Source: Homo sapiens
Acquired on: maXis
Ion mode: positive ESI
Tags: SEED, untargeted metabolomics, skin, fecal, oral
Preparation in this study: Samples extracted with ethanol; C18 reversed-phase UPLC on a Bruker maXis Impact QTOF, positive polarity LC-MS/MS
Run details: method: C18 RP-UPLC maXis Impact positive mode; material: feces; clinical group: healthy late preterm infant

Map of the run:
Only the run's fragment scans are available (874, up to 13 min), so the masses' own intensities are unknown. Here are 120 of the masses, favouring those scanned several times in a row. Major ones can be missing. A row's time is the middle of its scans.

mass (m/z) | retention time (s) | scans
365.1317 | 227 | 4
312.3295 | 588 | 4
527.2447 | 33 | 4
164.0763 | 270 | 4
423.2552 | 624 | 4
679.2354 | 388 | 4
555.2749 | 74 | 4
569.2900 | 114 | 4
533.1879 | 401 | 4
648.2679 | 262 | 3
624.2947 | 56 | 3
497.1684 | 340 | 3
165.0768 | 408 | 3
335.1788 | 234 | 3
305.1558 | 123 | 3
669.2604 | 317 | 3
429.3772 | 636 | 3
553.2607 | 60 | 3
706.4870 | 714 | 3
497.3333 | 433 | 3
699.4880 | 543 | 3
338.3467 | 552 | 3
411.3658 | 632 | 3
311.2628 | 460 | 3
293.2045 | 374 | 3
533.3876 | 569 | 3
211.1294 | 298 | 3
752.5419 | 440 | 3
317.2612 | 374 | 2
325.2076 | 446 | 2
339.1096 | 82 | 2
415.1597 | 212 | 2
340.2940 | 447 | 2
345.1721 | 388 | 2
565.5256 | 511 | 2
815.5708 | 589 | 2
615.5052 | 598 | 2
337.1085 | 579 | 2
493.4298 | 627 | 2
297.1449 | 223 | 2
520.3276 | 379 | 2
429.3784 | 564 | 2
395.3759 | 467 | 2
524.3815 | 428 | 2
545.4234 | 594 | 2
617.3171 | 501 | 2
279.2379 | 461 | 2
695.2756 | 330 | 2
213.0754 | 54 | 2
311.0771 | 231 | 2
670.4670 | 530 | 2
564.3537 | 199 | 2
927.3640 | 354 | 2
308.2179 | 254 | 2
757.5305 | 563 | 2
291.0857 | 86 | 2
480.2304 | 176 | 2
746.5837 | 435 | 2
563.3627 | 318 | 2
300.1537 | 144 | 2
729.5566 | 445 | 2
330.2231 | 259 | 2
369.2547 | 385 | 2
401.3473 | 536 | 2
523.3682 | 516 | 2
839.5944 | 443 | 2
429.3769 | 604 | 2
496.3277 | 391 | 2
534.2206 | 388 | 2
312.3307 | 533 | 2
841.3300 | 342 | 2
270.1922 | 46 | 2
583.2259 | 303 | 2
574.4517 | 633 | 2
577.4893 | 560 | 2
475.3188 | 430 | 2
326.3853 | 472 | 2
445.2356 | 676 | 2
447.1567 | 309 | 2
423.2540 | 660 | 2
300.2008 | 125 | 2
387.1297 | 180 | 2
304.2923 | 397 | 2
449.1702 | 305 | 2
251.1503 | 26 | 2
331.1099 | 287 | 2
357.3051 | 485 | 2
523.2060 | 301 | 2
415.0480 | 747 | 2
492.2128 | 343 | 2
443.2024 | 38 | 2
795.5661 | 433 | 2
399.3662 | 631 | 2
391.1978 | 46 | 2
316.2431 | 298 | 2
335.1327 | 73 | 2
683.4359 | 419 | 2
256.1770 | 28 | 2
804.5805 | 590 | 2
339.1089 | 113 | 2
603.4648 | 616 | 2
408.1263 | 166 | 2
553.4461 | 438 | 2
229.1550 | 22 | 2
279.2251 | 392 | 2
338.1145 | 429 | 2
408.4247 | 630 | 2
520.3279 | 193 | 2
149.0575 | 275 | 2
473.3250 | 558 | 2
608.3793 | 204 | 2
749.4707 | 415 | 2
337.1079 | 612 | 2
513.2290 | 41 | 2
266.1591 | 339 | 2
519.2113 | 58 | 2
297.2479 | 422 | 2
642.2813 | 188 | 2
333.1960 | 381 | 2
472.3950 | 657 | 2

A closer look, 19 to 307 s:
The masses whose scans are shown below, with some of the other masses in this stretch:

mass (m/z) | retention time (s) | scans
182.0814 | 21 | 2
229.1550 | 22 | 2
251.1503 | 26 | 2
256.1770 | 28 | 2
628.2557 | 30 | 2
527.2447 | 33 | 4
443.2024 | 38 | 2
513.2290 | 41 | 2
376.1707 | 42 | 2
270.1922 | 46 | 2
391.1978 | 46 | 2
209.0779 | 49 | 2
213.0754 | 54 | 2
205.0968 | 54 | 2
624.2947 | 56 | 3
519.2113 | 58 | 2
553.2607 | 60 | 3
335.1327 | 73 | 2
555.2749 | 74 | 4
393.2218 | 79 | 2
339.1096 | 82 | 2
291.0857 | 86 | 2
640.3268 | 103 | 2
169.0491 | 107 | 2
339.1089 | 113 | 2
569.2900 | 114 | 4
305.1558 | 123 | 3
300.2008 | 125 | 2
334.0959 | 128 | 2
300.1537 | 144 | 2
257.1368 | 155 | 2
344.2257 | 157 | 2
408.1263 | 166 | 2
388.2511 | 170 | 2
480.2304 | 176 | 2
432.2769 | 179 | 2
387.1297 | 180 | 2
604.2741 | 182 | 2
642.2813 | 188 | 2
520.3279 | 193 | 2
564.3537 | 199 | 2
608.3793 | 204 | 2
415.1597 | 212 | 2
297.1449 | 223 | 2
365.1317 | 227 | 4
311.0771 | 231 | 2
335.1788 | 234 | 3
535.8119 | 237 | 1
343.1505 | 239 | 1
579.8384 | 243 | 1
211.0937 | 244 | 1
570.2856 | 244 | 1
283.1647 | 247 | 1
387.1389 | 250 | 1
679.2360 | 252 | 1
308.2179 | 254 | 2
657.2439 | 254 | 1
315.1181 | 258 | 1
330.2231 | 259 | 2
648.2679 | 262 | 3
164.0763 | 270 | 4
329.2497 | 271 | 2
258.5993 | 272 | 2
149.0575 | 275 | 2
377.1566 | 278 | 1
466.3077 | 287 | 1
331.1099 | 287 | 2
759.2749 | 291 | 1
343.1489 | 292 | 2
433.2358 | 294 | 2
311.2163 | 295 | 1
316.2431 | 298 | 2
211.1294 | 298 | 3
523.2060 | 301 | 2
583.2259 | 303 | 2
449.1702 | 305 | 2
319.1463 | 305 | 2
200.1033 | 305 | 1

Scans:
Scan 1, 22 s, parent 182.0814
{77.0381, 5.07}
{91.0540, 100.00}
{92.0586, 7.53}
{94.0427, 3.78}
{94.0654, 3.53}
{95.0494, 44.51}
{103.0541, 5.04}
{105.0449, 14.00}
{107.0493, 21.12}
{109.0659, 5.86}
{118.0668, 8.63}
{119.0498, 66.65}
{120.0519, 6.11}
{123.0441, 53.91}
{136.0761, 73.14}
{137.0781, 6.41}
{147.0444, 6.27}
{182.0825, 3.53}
Putatively Tyrosine (C9H11NO3, [M+H]+): NC(Cc1ccc(O)cc1)C(=O)O. Belongs to Organic acids and derivatives > Carboxylic acids and derivatives.
Fragment ions:
- m/z 77.0381 C6H5+ phenyl
- m/z 91.0540 C7H7+ benzyl/tropylium
- m/z 95.0494 C6H7O+ (piece *c1ccc(O)cc1)
- m/z 103.0541 C8H7+ (CH5NO3 lost)
- m/z 107.0493 C7H7O+ hydroxybenzyl
- m/z 109.0659 C7H9O+ (piece *Cc1ccc(O)cc1)
- m/z 119.0498 C8H7O+ (CH5NO2 lost)
- m/z 123.0441 C7H7O2+ (C2H5NO lost)
- m/z 136.0761 C8H10NO+ tyrosine immonium
- m/z 147.0444 C9H7O2+ (H2O + NH3 lost)
- m/z 182.0825 C9H12NO3+ precursor

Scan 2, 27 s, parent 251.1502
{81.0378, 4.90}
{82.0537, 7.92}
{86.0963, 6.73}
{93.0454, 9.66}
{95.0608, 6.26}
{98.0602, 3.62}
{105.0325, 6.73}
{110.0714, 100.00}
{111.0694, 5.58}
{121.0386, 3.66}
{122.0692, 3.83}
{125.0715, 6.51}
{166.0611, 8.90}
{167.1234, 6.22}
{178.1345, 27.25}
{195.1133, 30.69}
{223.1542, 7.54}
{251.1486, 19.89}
Composition C12H19N4O2+; not identified further. Confidence 0.97. Likely class: Carboxylic acids and derivatives.
Fragment ions:
- m/z 86.0963 C5H12N+
- m/z 93.0454 C5H5N2+
- m/z 95.0608 C5H7N2+
- m/z 105.0325 C7H5O+
- m/z 110.0714 C5H8N3+
- m/z 125.0715 C6H9N2O+
- m/z 166.0611 C7H8N3O2+ (C5H11N lost)
- m/z 178.1345 C10H16N3+ (C2H3NO2 lost)
- m/z 195.1133 C10H15N2O2+ (C2H4N2 lost)
- m/z 223.1542 C11H19N4O+ (CO lost)
- m/z 251.1486 C12H19N4O2+ precursor

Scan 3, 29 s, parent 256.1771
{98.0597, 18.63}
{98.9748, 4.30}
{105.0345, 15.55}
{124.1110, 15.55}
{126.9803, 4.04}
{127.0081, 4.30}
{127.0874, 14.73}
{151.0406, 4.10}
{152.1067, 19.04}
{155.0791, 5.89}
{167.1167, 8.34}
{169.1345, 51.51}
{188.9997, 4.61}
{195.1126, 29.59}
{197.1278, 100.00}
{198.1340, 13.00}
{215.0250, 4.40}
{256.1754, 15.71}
C11H22N5O2+; most likely C11H21N5O2 as [M+H]+. No structure assigned. Confidence 0.96. Likely class: Carboxylic acids and derivatives.
Fragment ions:
- m/z 98.0597 C5H8NO+
- m/z 105.0345 C7H5O+
- m/z 124.1110 C8H14N+
- m/z 127.0874 C6H11N2O+
- m/z 152.1067 C9H14NO+
- m/z 167.1167 C9H15N2O+ (C2H7N3O lost)
- m/z 169.1345 C9H17N2O+ (C2H5N3O lost)
- m/z 195.1126 C10H15N2O2+ (CH7N3 lost)
- m/z 197.1278 C10H17N2O2+ (CH5N3 lost)
- m/z 256.1754 C11H22N5O2+ precursor
Possible structures for C11H21N5O2 [M+H]+ (probability):
- CC(C)C1NC(=O)C(CCCNC(=N)N)NC1=O (in silico) (0.17)
- none of these (0.83)

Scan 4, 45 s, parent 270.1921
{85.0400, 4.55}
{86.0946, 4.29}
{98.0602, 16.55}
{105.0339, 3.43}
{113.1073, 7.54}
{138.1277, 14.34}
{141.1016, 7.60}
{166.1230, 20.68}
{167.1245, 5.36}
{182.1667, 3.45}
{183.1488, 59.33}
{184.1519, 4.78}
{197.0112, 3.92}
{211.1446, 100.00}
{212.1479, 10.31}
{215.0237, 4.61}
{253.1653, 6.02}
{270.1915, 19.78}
C12H24N5O2+; most likely C12H23N5O2 as [M+H]+. No structure assigned. Confidence 0.97. Likely class: Carboxylic acids and derivatives.
Fragment ions:
- m/z 85.0400 C3H5N2O+
- m/z 86.0946 C5H12N+
- m/z 98.0602 C5H8NO+
- m/z 113.1073 C6H13N2+
- m/z 138.1277 C9H16N+
- m/z 141.1016 C7H13N2O+
- m/z 166.1230 C10H16NO+
- m/z 183.1488 C10H19N2O+ (C2H5N3O lost)
- m/z 211.1446 C11H19N2O2+ (CH5N3 lost)
- m/z 253.1653 C12H21N4O2+ (NH3 lost)
- m/z 270.1915 C12H24N5O2+ precursor
Possible structures for C12H23N5O2 [M+H]+ (probability):
- cyclo(L-Leu-Arg), CC(C)CC1NC(=O)C(CCCNC(=N)N)NC1=O (0.44)
- CCC(C)C1NC(=O)C(CCCNC(=N)N)NC1=O (in silico) (0.07)
- none of these (0.49)

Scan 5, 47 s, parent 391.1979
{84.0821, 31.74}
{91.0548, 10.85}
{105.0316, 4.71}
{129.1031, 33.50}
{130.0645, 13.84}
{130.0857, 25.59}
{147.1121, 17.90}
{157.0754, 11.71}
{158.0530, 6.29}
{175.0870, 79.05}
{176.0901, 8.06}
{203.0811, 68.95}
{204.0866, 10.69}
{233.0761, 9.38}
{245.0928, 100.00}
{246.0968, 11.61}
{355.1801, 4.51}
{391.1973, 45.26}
C19H27N4O5+; most likely C19H26N4O5 as [M+H]+. No structure assigned. Confidence 0.97. Likely class: Carboxylic acids and derivatives.
Fragment ions:
- m/z 84.0821 C5H10N+
- m/z 91.0548 C7H7+
- m/z 129.1031 C6H13N2O+
- m/z 130.0645 C9H8N+
- m/z 130.0857 C6H12NO2+
- m/z 147.1121 C6H15N2O2+
- m/z 157.0754 C10H9N2+
- m/z 175.0870 C10H11N2O+
- m/z 203.0811 C11H11N2O2+
- m/z 391.1973 C19H27N4O5+ precursor
Possible structures for C19H26N4O5 [M+H]+ (probability):
- NCCCCC(NC(=O)CC1NC(=O)C(Cc2ccccc2)NC1=O)C(=O)O (in silico) (0.19)
- none of these (0.81)

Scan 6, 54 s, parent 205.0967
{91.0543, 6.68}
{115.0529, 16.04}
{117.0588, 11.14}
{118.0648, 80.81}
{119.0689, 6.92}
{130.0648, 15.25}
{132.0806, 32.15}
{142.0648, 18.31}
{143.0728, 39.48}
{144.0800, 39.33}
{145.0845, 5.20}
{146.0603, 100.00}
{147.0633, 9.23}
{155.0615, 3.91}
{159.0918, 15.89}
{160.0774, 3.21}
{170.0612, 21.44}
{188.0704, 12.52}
Neutral formula C11H12N2O2 ([M+H]+); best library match Tryptophan, SMILES NC(Cc1c[nH]c2ccccc12)C(=O)O. (Organoheterocyclic compounds > Indoles and derivatives).
Fragment ions:
- m/z 91.0543 C7H7+
- m/z 115.0529 C9H7+ (C2H6N2O2 lost)
- m/z 118.0648 C8H8N+ (piece *c1c[nH]c2ccccc12)
- m/z 130.0648 C9H8N+ indolylmethyl (quinolinium)
- m/z 132.0806 C9H10N+ (piece *Cc1c[nH]c2ccccc12)
- m/z 142.0648 C10H8N+ (CH5NO2 lost)
- m/z 144.0800 C10H10N+ (CH3NO2 lost)
- m/z 146.0603 C9H8NO+ (C2H5NO lost)
- m/z 159.0918 C10H11N2+ tryptophan immonium
- m/z 170.0612 C11H8NO+ (H2O + NH3 lost)
- m/z 188.0704 C11H10NO2+ (NH3 lost)

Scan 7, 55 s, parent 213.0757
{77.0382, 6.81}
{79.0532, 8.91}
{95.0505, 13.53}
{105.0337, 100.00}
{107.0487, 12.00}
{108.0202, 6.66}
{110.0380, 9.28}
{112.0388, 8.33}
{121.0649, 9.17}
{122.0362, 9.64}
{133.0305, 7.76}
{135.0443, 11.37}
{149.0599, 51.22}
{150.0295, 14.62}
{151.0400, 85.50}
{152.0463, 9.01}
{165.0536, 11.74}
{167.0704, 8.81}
C10H13O5+; most likely C10H12O5 as [M+H]+. No structure assigned. Confidence 0.90.
Fragment ions:
- m/z 77.0382 C6H5+
- m/z 79.0532 C6H7+
- m/z 95.0505 C6H7O+
- m/z 105.0337 C7H5O+
- m/z 107.0487 C7H7O+
- m/z 121.0649 C8H9O+ (C2H4O4 lost)
- m/z 135.0443 C8H7O2+ (C2H6O3 lost)
- m/z 149.0599 C9H9O2+ (CH2O2 + H2O lost)
- m/z 151.0400 C8H7O3+ (C2H6O2 lost)
- m/z 165.0536 C9H9O3+ (CH4O2 lost)
- m/z 167.0704 C9H11O3+ (CH2O2 lost)

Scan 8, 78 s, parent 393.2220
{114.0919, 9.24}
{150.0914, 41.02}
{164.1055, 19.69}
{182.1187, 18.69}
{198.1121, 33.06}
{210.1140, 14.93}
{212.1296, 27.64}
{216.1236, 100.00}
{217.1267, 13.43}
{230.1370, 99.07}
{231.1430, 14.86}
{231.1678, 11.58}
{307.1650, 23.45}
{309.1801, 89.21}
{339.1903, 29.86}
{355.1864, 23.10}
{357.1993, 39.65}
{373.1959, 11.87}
C17H33N2O8+; most likely C17H32N2O8 as [M+H]+. No structure assigned. Confidence 0.95. Likely class: Carboxylic acids and derivatives.
Fragment ions:
- m/z 114.0919 C6H12NO+
- m/z 150.0914 C9H12NO+
- m/z 164.1055 C10H14NO+
- m/z 182.1187 C10H16NO2+
- m/z 198.1121 C10H16NO3+
- m/z 216.1236 C10H18NO4+
- m/z 230.1370 C11H20NO4+
- m/z 231.1678 C11H23N2O3+
- m/z 307.1650 C16H23N2O4+
- m/z 309.1801 C16H25N2O4+
- m/z 339.1903 C17H27N2O5+ (3 H2O lost)
- m/z 357.1993 C17H29N2O6+ (2 H2O lost)

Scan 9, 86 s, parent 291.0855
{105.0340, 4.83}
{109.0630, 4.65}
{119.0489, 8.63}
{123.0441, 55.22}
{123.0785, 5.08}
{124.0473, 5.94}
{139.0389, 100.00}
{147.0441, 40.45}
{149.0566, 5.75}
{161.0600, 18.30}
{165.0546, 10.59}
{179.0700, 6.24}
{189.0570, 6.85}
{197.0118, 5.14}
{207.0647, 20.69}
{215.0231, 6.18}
Putatively epicatechin (C15H14O6, [M+H]+): Oc1cc(O)c2c(c1)OC(c1ccc(O)c(O)c1)C(O)C2 The isomer 3`,4,4`,5,7-Pentahydroxyflavan (Oc1cc(O)c2c(c1)OC(c1ccc(O)c(O)c1)CC2O) fits about as well. (Phenylpropanoids and polyketides > Flavonoids).
Fragment ions:
- m/z 119.0489 C8H7O+
- m/z 123.0441 C7H7O2+
- m/z 139.0389 C7H7O3+
- m/z 147.0441 C9H7O2+
- m/z 161.0600 C10H9O2+
- m/z 165.0546 C9H9O3+
- m/z 179.0700 C10H11O3+
- m/z 207.0647 C11H11O4+ (C4H4O2 lost)

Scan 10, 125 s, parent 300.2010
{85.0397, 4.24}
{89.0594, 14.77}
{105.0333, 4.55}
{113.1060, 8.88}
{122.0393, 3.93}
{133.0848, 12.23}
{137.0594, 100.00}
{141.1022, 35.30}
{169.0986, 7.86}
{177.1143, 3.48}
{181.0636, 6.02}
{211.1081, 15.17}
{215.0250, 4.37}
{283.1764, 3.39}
[M+NH4]+ of C12H26O7: Hexaethylene glycol, OCCOCCOCCOCCOCCOCCO. Confidence 0.90. Likely class: Organooxygen compounds.
Fragment ions:
- m/z 89.0594 C4H9O2+ (piece *CCOCCO)
- m/z 105.0333 C7H5O+
- m/z 133.0848 C6H13O3+ (piece *CCOCCOCCO)
- m/z 137.0594 C8H9O2+
Possible structures for C12H26O7 [M+NH4]+ (probability):
- Hexaethylene glycol, OCCOCCOCCOCCOCCOCCO (0.90)
- none of these (0.10)

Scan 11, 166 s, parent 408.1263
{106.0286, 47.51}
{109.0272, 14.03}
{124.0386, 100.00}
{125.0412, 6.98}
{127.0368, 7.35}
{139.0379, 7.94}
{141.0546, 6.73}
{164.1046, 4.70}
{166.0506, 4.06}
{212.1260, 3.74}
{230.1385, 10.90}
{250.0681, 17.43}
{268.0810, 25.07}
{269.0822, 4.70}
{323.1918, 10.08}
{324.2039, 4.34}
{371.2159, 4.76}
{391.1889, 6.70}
C19H22NO9+; most likely C19H21NO9 as [M+H]+. No structure assigned. Confidence 0.94. Likely class: Organooxygen compounds.
Fragment ions:
- m/z 106.0286 C6H4NO+
- m/z 109.0272 C6H5O2+
- m/z 124.0386 C6H6NO2+
- m/z 127.0368 C6H7O3+
- m/z 139.0379 C7H7O3+
- m/z 141.0546 C7H9O3+
- m/z 166.0506 C8H8NO3+
- m/z 268.0810 C12H14NO6+

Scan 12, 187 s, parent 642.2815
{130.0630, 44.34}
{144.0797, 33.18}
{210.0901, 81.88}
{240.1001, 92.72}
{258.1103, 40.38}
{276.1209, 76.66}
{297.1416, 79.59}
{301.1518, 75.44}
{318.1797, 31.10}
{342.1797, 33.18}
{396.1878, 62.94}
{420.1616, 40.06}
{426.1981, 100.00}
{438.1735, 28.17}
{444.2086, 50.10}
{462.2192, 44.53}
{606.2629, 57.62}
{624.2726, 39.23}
C29H44N3O13+; most likely C29H43N3O13 as [M+H]+. No structure assigned. Confidence 0.96. Likely class: Carboxylic acids and derivatives.
Fragment ions:
- m/z 130.0630 C9H8N+
- m/z 144.0797 C10H10N+
- m/z 210.0901 C14H12NO+
- m/z 297.1416 C14H21N2O5+
- m/z 318.1797 C17H24N3O3+
- m/z 342.1797 C19H24N3O3+
- m/z 396.1878 C16H30NO10+
- m/z 426.1981 C17H32NO11+
- m/z 606.2629 C29H40N3O11+ (2 H2O lost)
- m/z 624.2726 C29H42N3O12+ (H2O lost)

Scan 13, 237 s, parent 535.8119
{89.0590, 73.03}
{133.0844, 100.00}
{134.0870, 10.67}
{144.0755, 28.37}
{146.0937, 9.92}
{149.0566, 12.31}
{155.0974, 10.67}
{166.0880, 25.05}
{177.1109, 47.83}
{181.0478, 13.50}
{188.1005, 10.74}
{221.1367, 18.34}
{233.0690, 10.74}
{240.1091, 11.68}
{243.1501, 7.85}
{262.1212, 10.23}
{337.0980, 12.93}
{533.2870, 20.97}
Fragments with one fitting formula: 89.0590 C4H9O2+. Commonly read as 89.0590 (polyethylene glycol unit), though other structures fit. No confident formula. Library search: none.

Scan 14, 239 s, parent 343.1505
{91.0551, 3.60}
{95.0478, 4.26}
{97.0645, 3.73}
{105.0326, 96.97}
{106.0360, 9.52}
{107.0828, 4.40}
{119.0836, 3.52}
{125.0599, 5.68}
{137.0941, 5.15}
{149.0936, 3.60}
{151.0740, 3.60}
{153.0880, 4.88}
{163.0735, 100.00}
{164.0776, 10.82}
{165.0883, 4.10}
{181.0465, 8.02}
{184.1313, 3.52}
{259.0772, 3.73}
[M+H]+ of C20H22O5; probably Di(propylene glycol) dibenzoate, CC(COCC(C)OC(=O)c1ccccc1)OC(=O)c1ccccc1 or a near isomer. Confidence 0.86. Likely class: Benzene and substituted derivatives.
Fragment ions:
- m/z 95.0478 C6H7O+
- m/z 105.0326 C7H5O+
- m/z 125.0599 C7H9O2+
- m/z 137.0941 C9H13O+
- m/z 163.0735 C10H11O2+
Possible structures for C20H22O5 [M+H]+ (probability):
- Di(propylene glycol) dibenzoate, CC(COCC(C)OC(=O)c1ccccc1)OC(=O)c1ccccc1 (0.29)
- 2-(2-benzoyloxypropoxy)propyl benzoate, CC(COC(=O)c1ccccc1)OCC(C)OC(=O)c1ccccc1 (0.15)
- 3-(3-benzoyloxypropoxy)propyl benzoate, O=C(OCCCOCCCOC(=O)c1ccccc1)c1ccccc1 (0.11)
- 2-(1-benzoyloxypropan-2-yloxy)propyl benzoate, CC(COC(=O)c1ccccc1)OC(C)COC(=O)c1ccccc1 (0.06)
- none of these (0.39)

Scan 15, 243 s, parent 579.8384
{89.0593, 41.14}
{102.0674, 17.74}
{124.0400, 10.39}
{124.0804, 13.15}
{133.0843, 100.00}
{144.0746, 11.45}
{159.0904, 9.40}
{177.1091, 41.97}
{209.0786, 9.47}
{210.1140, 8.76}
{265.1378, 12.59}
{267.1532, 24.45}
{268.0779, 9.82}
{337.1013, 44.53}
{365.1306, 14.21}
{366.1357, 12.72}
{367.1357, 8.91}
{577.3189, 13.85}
Fragments with one fitting formula: 144.0746 C5H10N3O2+, 89.0593 C4H9O2+. Commonly read as 89.0593 (polyethylene glycol unit), though other structures fit. No confident formula. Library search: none.

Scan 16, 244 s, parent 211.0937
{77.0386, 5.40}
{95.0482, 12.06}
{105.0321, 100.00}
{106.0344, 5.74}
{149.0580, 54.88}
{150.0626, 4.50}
No confident formula. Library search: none.

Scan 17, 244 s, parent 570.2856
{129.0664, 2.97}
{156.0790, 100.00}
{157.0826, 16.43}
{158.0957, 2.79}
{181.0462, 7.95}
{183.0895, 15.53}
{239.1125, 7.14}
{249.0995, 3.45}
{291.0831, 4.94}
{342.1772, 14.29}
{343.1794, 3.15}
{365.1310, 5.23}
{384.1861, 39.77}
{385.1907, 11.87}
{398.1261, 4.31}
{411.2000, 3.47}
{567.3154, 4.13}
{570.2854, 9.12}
Tentative formulas, best first: C27H44N3O8S+, score 0.16. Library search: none.

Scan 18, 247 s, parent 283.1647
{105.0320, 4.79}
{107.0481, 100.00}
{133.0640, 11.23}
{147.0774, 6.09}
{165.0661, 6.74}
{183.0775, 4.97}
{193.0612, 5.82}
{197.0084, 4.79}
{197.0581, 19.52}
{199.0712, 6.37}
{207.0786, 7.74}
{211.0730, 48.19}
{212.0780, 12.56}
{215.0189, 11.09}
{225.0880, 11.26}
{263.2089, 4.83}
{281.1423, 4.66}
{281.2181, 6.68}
Tentative formulas, best first: C14H23N2O4+, score 0.29. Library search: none.

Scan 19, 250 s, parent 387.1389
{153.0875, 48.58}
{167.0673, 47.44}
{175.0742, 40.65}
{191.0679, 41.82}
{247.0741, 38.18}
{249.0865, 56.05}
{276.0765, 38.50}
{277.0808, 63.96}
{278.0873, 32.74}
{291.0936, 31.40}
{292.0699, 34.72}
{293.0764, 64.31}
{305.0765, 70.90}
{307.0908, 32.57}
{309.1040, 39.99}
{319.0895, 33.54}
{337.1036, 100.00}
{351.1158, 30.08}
Precursor loses 2 H2O to 351.1158. Tentative formulas, best first: C16H23N2O9+, score 0.18; C14H24N2NaO9+, score 0.08. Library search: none.

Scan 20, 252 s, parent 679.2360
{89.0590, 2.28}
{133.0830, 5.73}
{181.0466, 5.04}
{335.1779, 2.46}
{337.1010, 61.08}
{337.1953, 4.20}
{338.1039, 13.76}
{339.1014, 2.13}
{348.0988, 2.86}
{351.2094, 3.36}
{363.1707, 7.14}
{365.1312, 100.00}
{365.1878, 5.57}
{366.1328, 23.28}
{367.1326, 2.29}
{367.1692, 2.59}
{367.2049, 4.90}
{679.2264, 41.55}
C34H40NaO13+; most likely C34H40O13 as [M+Na]+. No structure assigned. Another ion of the same compound would help confirm this. Confidence 0.73.
Fragment ions:
- m/z 181.0466 C7H10NaO4+
- m/z 679.2264 C34H40NaO13+ precursor

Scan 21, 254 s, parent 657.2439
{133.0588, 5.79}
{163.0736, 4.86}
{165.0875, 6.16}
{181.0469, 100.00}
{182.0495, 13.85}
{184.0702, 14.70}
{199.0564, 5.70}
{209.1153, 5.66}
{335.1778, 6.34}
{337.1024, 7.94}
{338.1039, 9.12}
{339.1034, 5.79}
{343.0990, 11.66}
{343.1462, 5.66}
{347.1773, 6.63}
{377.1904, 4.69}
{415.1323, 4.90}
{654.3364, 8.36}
No confident formula. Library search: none.

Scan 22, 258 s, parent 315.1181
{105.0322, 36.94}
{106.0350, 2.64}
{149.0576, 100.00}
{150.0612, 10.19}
Tentative formulas, best first: C13H19N2O7+, score 0.29. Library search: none.

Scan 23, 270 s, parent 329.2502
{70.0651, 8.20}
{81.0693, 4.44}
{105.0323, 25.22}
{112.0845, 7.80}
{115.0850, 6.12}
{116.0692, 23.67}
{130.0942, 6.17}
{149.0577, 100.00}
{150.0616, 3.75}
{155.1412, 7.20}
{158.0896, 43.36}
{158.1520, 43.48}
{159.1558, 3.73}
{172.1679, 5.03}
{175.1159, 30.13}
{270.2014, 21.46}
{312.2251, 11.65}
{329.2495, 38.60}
Precursor loses NH3 to 312.2251. Fragments with one fitting formula: 116.0692 C5H10NO2+, 115.0850 C5H11N2O+, 70.0651 C4H8N+. No confident formula. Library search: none.

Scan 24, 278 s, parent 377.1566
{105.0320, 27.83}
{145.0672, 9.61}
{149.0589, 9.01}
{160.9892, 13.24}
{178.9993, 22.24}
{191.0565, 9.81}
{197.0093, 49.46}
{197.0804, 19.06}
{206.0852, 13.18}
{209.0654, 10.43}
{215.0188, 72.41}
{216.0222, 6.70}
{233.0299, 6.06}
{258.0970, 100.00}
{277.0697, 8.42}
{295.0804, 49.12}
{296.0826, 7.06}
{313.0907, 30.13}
Tentative formulas, best first: C16H29N2O4S2+, score 0.13. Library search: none.

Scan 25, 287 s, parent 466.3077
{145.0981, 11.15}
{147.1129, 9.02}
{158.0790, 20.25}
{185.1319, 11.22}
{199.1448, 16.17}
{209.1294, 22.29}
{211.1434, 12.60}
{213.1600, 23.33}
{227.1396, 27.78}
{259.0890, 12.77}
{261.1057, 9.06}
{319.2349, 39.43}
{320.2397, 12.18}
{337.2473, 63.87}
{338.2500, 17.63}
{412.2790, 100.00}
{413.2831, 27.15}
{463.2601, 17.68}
Best ion formula, uncertain: C26H42NO6+. The selected precursor is its M+2 isotope peak. Confidence 0.58.

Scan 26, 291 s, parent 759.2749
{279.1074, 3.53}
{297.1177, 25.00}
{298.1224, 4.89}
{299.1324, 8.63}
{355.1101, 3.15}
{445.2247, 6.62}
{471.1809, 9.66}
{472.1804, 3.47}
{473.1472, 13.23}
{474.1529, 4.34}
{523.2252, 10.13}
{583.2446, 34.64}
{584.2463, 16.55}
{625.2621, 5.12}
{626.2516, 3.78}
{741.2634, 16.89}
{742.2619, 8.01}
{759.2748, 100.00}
Precursor loses H2O to 741.2634, C6H8O6 to 583.2446. Tentative formulas, best first: C34H47O19+, score 0.66. If right, neutral C34H46O19, [M+H]+. Under C34H47O19+: assigned product ions: 741.2634 C34H45O18+, 523.2252 C19H39O16+, 471.1809 C22H31O11+, 355.1101 C27H15O+, 299.1324 C11H23O9+, 297.1177 C11H21O9+, 279.1074 C11H19O8+. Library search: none.

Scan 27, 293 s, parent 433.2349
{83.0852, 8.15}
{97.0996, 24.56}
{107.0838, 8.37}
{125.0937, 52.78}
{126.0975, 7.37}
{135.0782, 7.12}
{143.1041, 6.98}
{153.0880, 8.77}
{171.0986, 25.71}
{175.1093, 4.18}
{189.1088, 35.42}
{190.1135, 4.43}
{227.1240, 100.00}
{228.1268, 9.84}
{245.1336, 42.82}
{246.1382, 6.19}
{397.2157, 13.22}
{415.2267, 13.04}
Precursor loses 2 H2O to 397.2157. Fragments with one fitting formula: 97.0996 C7H13+, 83.0852 C6H11+. No confident formula. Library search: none.

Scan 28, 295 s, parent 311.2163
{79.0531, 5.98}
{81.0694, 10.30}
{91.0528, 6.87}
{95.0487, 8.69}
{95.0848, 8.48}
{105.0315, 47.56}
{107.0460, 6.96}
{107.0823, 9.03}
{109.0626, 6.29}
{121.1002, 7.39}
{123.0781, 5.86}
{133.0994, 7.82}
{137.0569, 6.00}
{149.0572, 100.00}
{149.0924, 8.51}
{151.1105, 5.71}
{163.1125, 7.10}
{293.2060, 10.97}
Precursor loses H2O to 293.2060. No confident formula. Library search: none.

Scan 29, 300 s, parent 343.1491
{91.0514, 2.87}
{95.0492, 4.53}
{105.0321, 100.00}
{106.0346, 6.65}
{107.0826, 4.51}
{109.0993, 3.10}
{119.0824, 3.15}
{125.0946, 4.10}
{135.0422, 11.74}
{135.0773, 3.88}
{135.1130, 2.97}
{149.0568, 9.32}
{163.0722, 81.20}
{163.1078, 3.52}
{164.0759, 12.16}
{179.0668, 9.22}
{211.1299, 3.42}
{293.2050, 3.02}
Tentative formulas, best first: C15H23N2O7+, score 0.18. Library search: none.

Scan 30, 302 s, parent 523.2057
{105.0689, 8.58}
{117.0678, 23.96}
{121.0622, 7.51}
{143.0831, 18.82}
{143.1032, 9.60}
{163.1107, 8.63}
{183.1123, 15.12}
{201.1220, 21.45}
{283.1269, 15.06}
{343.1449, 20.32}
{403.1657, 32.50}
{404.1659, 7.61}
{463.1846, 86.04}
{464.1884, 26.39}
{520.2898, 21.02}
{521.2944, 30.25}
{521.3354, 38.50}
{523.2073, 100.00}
Precursor loses C2H4O2 to 463.1846, C6H12O6 to 343.1449. No confident formula. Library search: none.

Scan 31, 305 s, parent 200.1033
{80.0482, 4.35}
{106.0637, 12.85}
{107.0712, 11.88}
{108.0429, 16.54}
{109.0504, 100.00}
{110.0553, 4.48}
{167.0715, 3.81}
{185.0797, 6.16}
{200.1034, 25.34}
Best ion formula, uncertain: C8H14N3O3+. This scan alone may not settle the call. Confidence 0.76.
Fragment ions:
- m/z 80.0482 C5H6N+
- m/z 106.0637 C7H8N+ (CH6N2O3 lost)
- m/z 107.0712 C4H11O3+ (C4H3N3 lost)
- m/z 108.0429 C6H6NO+ (C2H8N2O2 lost)
- m/z 200.1034 C8H14N3O3+ precursor

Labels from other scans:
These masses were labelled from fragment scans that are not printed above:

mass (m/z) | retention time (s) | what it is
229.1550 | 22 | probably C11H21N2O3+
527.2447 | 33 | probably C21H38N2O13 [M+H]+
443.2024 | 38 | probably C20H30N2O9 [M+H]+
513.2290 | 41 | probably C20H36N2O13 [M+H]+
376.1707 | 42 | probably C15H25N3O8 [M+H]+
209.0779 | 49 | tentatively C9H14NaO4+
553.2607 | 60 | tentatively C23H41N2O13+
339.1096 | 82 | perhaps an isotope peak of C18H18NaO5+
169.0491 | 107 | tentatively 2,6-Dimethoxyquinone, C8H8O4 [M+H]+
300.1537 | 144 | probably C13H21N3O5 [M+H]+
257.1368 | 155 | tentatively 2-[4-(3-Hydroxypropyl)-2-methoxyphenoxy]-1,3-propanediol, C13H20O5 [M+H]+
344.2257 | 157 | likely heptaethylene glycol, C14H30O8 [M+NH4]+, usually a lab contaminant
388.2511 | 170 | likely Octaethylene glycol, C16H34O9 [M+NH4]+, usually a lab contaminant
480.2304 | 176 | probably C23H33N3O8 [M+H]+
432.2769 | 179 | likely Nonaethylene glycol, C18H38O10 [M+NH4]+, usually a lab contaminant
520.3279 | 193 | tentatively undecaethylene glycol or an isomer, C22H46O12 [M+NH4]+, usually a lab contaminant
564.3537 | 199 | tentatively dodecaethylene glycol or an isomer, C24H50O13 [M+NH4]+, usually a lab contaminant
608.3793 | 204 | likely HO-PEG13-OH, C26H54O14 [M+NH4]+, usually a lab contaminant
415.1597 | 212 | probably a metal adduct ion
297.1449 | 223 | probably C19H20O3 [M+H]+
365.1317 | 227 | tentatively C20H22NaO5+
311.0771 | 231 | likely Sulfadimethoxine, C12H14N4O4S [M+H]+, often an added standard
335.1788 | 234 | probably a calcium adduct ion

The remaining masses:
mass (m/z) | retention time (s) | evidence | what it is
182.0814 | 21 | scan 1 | putatively Tyrosine, C9H11NO3 [M+H]+
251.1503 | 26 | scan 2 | C12H19N4O2+
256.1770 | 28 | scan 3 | probably C11H21N5O2 [M+H]+
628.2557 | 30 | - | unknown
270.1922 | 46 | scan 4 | probably C12H23N5O2 [M+H]+
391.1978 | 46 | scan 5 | probably C19H26N4O5 [M+H]+
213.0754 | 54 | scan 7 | probably C10H12O5 [M+H]+
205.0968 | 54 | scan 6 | putatively Tryptophan, C11H12N2O2 [M+H]+
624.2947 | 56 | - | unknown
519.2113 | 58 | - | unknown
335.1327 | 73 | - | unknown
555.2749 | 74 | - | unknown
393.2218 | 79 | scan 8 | probably C17H32N2O8 [M+H]+
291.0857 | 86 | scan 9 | putatively epicatechin or an isomer, C15H14O6 [M+H]+
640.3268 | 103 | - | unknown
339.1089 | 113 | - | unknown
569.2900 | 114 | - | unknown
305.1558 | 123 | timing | probably [M+Na]+ of the molecule that gives 300.2008 (Hexaethylene glycol), usually a lab contaminant
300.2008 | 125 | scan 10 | Hexaethylene glycol, C12H26O7 [M+NH4]+, usually a lab contaminant
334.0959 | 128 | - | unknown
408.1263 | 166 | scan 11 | probably C19H21NO9 [M+H]+
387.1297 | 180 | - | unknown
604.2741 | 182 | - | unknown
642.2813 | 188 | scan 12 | probably C29H43N3O13 [M+H]+
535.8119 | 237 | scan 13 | unknown
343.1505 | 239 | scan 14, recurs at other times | likely Di(propylene glycol) dibenzoate or an isomer, C20H22O5 [M+H]+, usually a lab contaminant (perhaps background, or a peak's tail)
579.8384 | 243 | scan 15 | unknown
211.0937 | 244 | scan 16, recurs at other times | unknown (perhaps background, or a peak's tail)
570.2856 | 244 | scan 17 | unknown
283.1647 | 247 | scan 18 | unknown
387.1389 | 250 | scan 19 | unknown
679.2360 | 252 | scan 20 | probably C34H40O13 [M+Na]+
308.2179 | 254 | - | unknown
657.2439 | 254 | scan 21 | unknown
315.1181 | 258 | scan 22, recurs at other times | unknown (perhaps background, or a peak's tail)
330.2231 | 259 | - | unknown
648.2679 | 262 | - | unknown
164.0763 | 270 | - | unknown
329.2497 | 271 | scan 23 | unknown
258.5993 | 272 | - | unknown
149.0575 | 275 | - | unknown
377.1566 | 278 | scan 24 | unknown
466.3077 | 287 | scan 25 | perhaps an isotope peak of C26H42NO6+
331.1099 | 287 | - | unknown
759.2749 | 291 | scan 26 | unknown
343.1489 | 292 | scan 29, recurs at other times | unknown (perhaps background, or a peak's tail)
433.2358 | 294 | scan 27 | unknown
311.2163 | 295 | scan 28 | unknown
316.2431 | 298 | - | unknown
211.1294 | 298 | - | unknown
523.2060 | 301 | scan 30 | unknown
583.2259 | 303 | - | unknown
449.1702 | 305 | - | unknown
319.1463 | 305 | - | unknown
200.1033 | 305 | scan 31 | tentatively C8H14N3O3+

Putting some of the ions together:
- At 125 s, 2 masses probably come from one molecule, Hexaethylene glycol (C12H26O7), usually a lab contaminant: 300.2008 [M+NH4]+ and 305.1558 [M+Na]+.